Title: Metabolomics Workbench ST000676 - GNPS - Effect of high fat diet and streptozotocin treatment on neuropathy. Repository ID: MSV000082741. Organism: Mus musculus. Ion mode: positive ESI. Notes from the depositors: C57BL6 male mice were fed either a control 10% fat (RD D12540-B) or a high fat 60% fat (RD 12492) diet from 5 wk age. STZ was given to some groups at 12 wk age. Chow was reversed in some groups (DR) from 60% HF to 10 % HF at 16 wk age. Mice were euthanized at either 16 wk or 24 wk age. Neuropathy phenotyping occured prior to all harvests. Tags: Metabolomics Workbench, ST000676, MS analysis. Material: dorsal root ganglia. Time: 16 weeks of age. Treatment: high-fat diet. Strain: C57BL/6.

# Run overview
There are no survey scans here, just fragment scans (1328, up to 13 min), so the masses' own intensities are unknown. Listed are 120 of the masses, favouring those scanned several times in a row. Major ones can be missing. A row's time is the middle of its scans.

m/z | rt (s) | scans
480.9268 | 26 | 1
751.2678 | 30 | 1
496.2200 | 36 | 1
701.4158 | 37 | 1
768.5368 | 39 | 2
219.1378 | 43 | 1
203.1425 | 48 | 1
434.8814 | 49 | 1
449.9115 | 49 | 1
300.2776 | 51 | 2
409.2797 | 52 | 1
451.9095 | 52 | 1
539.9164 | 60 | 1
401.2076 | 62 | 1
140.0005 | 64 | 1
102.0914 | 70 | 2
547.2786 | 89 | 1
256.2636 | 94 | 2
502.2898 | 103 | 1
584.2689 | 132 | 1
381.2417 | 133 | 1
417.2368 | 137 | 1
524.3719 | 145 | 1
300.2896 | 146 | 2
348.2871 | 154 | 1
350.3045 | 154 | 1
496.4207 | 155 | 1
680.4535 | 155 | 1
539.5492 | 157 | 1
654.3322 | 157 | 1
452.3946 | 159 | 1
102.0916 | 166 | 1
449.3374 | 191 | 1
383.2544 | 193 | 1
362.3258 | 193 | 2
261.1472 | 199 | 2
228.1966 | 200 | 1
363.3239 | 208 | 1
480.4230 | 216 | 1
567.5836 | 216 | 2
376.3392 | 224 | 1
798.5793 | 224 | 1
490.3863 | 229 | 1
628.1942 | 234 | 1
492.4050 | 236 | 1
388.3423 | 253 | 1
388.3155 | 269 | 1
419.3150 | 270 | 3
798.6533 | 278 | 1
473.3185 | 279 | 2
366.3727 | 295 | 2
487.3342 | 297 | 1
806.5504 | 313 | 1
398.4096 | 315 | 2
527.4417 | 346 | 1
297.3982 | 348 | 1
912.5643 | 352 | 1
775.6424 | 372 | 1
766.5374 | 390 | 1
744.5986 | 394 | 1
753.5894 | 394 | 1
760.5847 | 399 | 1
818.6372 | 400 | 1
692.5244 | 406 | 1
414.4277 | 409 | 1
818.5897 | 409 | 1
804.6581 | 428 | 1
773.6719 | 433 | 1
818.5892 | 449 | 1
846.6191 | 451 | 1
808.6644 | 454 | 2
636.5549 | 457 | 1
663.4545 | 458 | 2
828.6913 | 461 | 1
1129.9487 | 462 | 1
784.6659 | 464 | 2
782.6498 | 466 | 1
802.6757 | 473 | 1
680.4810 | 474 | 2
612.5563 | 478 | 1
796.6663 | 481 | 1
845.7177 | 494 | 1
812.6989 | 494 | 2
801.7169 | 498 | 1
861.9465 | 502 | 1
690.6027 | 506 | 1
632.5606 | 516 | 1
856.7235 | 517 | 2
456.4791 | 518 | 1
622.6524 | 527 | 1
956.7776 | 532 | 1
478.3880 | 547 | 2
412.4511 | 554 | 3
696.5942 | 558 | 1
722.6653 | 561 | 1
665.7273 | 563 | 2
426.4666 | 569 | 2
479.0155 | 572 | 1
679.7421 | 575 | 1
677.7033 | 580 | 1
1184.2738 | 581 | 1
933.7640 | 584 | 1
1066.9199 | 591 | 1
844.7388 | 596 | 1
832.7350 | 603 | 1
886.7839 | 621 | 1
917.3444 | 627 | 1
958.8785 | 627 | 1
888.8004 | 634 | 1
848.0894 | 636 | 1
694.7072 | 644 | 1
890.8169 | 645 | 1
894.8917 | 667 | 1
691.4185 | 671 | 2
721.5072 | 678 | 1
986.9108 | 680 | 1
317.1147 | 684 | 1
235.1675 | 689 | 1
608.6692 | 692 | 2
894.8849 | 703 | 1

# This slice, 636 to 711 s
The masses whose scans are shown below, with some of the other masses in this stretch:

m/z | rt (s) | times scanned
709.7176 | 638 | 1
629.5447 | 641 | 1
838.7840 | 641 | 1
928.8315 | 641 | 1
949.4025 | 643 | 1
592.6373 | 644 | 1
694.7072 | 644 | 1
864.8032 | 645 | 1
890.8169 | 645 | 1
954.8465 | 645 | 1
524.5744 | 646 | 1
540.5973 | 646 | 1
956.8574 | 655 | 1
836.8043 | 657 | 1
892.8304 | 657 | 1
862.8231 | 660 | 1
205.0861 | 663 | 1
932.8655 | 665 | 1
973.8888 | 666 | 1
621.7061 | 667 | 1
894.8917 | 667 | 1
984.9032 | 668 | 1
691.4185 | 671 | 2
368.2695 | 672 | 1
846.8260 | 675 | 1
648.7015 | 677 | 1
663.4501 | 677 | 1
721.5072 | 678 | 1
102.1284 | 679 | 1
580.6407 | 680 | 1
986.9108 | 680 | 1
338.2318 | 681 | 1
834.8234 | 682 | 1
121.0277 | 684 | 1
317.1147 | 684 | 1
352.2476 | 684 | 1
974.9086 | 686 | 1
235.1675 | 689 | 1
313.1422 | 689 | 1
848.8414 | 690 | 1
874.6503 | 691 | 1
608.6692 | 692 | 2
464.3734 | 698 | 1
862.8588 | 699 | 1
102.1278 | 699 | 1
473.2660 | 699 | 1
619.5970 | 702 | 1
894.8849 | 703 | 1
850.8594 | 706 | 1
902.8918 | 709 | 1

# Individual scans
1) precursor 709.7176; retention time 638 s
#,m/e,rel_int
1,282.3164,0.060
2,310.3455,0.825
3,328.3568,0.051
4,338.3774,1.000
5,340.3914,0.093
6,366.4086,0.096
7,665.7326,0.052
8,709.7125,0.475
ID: Tentative formulas, best first: C45H93N2O3+ 0.44.

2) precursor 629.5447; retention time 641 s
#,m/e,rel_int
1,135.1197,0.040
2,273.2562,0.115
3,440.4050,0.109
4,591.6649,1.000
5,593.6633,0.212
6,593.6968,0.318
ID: Likely inorganic or metal-containing ion. Confidence 0.65.

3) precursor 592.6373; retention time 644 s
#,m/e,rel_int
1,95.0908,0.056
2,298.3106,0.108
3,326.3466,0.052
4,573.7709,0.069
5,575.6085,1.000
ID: Best ion formula, uncertain: C40H82NO+. Confidence 0.72.
Candidates for C40H81NO [M+H]+, with the chance of each:
- tetracontanamide, CCCCCCCCCCCCCCCCCCCCCCCCCCCCCCCCCCCCCCCC(N)=O 33%
- something else 67%
Peaks:
- 575.6085 C40H79O+ loss of NH3
- 298.3106 C19H40NO+

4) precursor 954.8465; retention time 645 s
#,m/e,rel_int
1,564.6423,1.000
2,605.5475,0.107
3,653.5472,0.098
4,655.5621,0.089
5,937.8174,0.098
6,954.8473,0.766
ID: Composition C61H112NO6+; not identified further. Confidence 0.99. Likely class: Glycerolipids.
Peaks:
- 954.8473 precursor
- 937.8174 C61H109O6+ loss of NH3
- 655.5621 C43H75O4+
- 653.5472 C43H73O4+
- 605.5475 C39H73O4+
- 564.6423 C39H82N+

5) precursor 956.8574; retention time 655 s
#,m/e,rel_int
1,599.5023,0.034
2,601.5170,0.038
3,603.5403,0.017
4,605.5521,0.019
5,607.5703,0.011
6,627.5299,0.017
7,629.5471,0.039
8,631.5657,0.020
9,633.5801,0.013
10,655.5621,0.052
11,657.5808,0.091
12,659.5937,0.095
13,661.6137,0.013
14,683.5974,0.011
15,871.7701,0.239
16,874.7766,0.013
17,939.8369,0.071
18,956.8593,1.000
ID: Ion C61H114NO6+, likely [M+NH4]+ of C61H110O6; structure open. Confidence 0.96.
Peaks:
- 956.8593 precursor
- 939.8369 C61H111O6+ loss of NH3
- 871.7701 C56H103O6+ loss of C5H11N
- 683.5974 C45H79O4+
- 661.6137 C43H81O4+
- 659.5937 C43H79O4+
- 657.5808 C43H77O4+
- 655.5621 C43H75O4+
- 633.5801 C41H77O4+
- 631.5657 C41H75O4+
- 629.5471 C41H73O4+
- 605.5521 C39H73O4+
- 601.5170 C39H69O4+
- 599.5023 C39H67O4+

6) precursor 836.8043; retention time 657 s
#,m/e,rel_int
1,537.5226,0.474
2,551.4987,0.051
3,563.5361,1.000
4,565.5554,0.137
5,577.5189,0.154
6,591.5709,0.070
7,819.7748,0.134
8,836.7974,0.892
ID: C53H102O5, [M+NH4]+: TG O-50:1 or an isomer (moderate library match).
Peaks:
- 836.7974 precursor
- 565.5554 C37H73O3+
- 563.5361 C37H71O3+
- 537.5226 C35H69O3+

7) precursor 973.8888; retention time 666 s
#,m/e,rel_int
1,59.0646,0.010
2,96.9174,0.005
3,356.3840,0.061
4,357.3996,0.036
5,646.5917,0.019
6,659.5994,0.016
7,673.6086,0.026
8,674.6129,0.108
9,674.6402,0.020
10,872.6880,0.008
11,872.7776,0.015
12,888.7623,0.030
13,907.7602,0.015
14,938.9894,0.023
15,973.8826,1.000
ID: Composition C61H117N2O6+; not identified further. This ion alone may not settle the call. Confidence 0.97.
Peaks:
- 973.8826 precursor
- 872.7776 C56H104O6+•
- 674.6402 C44H84NO3+
- 659.5994 C43H79O4+
- 646.5917 C42H78O4+•

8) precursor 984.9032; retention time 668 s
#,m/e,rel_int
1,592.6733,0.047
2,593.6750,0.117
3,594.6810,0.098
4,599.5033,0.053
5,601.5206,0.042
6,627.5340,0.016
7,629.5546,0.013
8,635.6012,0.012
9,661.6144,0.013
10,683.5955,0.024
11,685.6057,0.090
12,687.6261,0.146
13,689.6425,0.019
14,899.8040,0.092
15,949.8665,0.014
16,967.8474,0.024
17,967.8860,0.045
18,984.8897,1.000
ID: Composition C63H118NO6+; not identified further. Confidence 0.99. Likely class: Glycerolipids.
Peaks:
- 984.8897 precursor
- 967.8860 C63H117NO5+•
- 899.8040 C58H107O6+ loss of C5H11N
- 689.6425 C45H85O4+
- 687.6261 C45H83O4+
- 683.5955 C45H79O4+
- 661.6144 C43H81O4+
- 627.5340 C41H71O4+
- 601.5206 C39H69O4+
- 599.5033 C39H67O4+
- 592.6733 C41H86N+

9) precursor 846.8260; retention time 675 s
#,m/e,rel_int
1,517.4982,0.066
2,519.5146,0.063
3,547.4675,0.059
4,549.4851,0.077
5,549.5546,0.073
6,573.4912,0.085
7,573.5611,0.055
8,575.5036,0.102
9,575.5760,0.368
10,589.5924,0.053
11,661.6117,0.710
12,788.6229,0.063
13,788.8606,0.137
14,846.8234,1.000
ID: Best ion formula, uncertain: C55H108NO4+. This ion alone may not settle the call. Confidence 0.55.
Peaks:
- 846.8234 precursor
- 661.6117 C43H81O4+ loss of C12H27N
- 589.5924 C40H77O2+
- 575.5760 C39H75O2+
- 573.5611 C39H73O2+
- 549.4851 C35H65O4+
- 519.5146 C35H67O2+
- 517.4982 C35H65O2+

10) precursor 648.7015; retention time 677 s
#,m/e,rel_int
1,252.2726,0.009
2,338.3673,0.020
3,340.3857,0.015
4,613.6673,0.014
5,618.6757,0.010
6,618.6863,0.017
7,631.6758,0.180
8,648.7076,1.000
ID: Precursor loses NH3 to 631.6758. Tentative formulas, best first: C44H90NO+ 0.80. Under C44H90NO+: peaks explained: 631.6758 C44H87O+, 613.6673 C44H85+.

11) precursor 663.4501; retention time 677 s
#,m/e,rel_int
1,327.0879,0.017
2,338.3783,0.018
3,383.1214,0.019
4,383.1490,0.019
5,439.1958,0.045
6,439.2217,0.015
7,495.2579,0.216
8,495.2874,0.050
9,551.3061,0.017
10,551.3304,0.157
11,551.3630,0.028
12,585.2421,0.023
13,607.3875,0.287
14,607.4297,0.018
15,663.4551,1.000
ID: Likely Tris(2,4-di-tert-butylphenyl)phosphate, CC(C)(C)c1ccc(OP(=O)(Oc2ccc(C(C)(C)C)cc2C(C)(C)C)Oc2ccc(C(C)(C)C)cc2C(C)(C)C)c(C(C)(C)C)c1 (C42H63O4P, [M+H]+). This scan alone may not settle the call. Confidence 0.72.
Candidates for C42H63O4P [M+H]+, with the chance of each:
- Tris(2,4-di-tert-butylphenyl)phosphate, CC(C)(C)c1ccc(OP(=O)(Oc2ccc(C(C)(C)C)cc2C(C)(C)C)Oc2ccc(C(C)(C)C)cc2C(C)(C)C)c(C(C)(C)C)c1 72%
- tris(3,5-ditert-butylphenyl) phosphate, CC(C)(C)c1cc(OP(=O)(Oc2cc(C(C)(C)C)cc(C(C)(C)C)c2)Oc2cc(C(C)(C)C)cc(C(C)(C)C)c2)cc(C(C)(C)C)c1 4%
- something else 24%
Peaks:
- 663.4551 precursor
- 607.4297 C39H60O3P+ loss of C3H4O
- 607.3875 C38H56O4P+ loss of C4H8
- 551.3630 C35H52O3P+ loss of C7H12O
- 551.3304 C34H48O4P+ loss of C8H16

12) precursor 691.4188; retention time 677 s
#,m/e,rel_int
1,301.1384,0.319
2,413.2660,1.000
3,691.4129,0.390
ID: Best ion formula, uncertain: C40H60NaO8+. This scan alone may not settle the call. Confidence 0.90.

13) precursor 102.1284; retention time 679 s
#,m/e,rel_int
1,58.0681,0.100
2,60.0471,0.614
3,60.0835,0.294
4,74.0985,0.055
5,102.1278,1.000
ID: Best ion formula, uncertain: C6H16N+.

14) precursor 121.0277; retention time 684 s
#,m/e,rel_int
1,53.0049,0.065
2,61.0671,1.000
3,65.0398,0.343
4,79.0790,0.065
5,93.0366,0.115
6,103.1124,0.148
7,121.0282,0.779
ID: Ion C7H5O2+, likely [M+H]+ of C7H4O2; structure open.

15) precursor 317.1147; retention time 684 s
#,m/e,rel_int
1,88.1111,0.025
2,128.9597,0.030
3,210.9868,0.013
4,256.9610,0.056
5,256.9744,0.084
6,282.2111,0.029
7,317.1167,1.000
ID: Best ion formula, uncertain: C16H22KO4+. This ion alone may not settle the call.

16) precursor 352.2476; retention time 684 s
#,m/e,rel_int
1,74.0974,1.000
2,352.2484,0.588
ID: Composition C20H34NO4+; not identified further. This scan alone may not settle the call.

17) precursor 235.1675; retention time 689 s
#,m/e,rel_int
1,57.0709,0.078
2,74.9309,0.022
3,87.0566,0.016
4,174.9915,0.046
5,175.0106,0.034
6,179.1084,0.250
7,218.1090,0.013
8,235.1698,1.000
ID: Best ion formula, uncertain: C15H23O2+. The call may need more than this one scan.

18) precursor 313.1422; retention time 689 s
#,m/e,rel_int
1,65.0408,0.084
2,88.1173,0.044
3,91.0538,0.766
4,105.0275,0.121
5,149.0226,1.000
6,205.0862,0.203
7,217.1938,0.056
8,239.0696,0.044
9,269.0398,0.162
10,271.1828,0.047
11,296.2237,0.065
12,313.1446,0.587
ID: Tentative formulas, best first: C19H21O4+ 0.73. If right, neutral C19H20O4, [M+H]+. Under C19H21O4+: peaks explained: 239.0696 C15H11O3+, 205.0862 C12H13O3+, 149.0226 C8H5O3+, 91.0538 C7H7+.

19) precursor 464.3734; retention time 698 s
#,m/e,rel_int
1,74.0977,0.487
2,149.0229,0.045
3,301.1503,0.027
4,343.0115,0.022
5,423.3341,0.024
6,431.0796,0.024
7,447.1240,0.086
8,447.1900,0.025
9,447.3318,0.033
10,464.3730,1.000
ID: Best ion formula, uncertain: C28H50NO4+. This scan alone may not settle the call.

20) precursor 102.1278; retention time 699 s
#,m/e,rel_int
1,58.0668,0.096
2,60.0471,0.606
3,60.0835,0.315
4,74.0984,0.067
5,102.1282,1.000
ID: Best ion formula, uncertain: C6H16N+.

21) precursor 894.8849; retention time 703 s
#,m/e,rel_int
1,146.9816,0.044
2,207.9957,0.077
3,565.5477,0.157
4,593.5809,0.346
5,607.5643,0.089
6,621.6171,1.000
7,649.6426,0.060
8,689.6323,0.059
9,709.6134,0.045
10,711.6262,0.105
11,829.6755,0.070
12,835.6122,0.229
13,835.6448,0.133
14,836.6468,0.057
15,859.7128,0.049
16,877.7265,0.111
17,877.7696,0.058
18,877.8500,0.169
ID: Composition C57H116NO5+; not identified further. This scan alone may not settle the call.

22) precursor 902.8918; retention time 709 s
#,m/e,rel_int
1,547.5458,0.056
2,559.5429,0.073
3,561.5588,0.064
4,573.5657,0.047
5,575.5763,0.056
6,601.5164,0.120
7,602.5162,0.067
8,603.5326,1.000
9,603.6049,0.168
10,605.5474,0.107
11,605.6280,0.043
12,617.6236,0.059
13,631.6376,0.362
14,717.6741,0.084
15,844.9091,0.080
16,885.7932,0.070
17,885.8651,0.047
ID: Best ion formula, uncertain: C59H116NO4+. This ion alone may not settle the call.

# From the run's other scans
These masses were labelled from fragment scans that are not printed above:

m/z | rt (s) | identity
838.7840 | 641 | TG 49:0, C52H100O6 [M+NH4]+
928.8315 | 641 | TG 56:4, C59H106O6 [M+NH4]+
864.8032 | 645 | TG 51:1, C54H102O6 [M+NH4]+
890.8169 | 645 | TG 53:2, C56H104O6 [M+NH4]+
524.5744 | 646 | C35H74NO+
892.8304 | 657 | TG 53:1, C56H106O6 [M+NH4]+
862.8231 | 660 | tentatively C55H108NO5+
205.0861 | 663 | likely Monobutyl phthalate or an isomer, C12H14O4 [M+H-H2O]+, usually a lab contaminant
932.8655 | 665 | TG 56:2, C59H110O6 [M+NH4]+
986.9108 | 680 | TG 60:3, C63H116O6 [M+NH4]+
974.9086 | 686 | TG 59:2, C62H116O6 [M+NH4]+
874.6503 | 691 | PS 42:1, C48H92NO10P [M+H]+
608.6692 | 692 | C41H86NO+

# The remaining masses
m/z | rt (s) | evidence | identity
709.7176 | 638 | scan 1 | not assigned
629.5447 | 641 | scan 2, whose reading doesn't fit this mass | not assigned
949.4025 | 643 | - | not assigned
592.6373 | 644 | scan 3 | tentatively C40H82NO+
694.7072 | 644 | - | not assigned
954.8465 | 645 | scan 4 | C61H112NO6+
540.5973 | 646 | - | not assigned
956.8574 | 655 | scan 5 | probably C61H110O6 [M+NH4]+
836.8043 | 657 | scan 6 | tentatively TG O-50:1 or an isomer, C53H102O5 [M+NH4]+
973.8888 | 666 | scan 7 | probably C61H117N2O6+
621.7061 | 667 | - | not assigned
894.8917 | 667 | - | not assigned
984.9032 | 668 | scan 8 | C63H118NO6+
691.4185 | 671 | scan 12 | tentatively C40H60NaO8+
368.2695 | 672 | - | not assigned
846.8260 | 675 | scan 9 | tentatively C55H108NO4+
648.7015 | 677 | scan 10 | not assigned
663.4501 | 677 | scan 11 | likely Tris(2,4-di-tert-butylphenyl)phosphate, C42H63O4P [M+H]+, usually a lab contaminant
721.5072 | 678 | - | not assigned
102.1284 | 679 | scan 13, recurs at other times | tentatively C6H16N+ (perhaps background, or a peak's tail)
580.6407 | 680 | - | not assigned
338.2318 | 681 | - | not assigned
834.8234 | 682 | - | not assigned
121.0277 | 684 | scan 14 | probably C7H4O2 [M+H]+
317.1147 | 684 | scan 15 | tentatively C16H22KO4+
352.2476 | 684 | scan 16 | probably C20H34NO4+
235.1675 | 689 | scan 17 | tentatively C15H23O2+
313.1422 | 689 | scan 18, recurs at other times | not assigned (perhaps background, or a peak's tail)
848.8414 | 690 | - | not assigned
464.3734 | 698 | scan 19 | tentatively C28H50NO4+
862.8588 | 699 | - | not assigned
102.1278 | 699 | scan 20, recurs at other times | tentatively C6H16N+ (perhaps background, or a peak's tail)
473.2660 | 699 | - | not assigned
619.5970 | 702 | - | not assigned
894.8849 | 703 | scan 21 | probably C57H116NO5+
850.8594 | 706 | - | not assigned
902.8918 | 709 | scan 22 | tentatively C59H116NO4+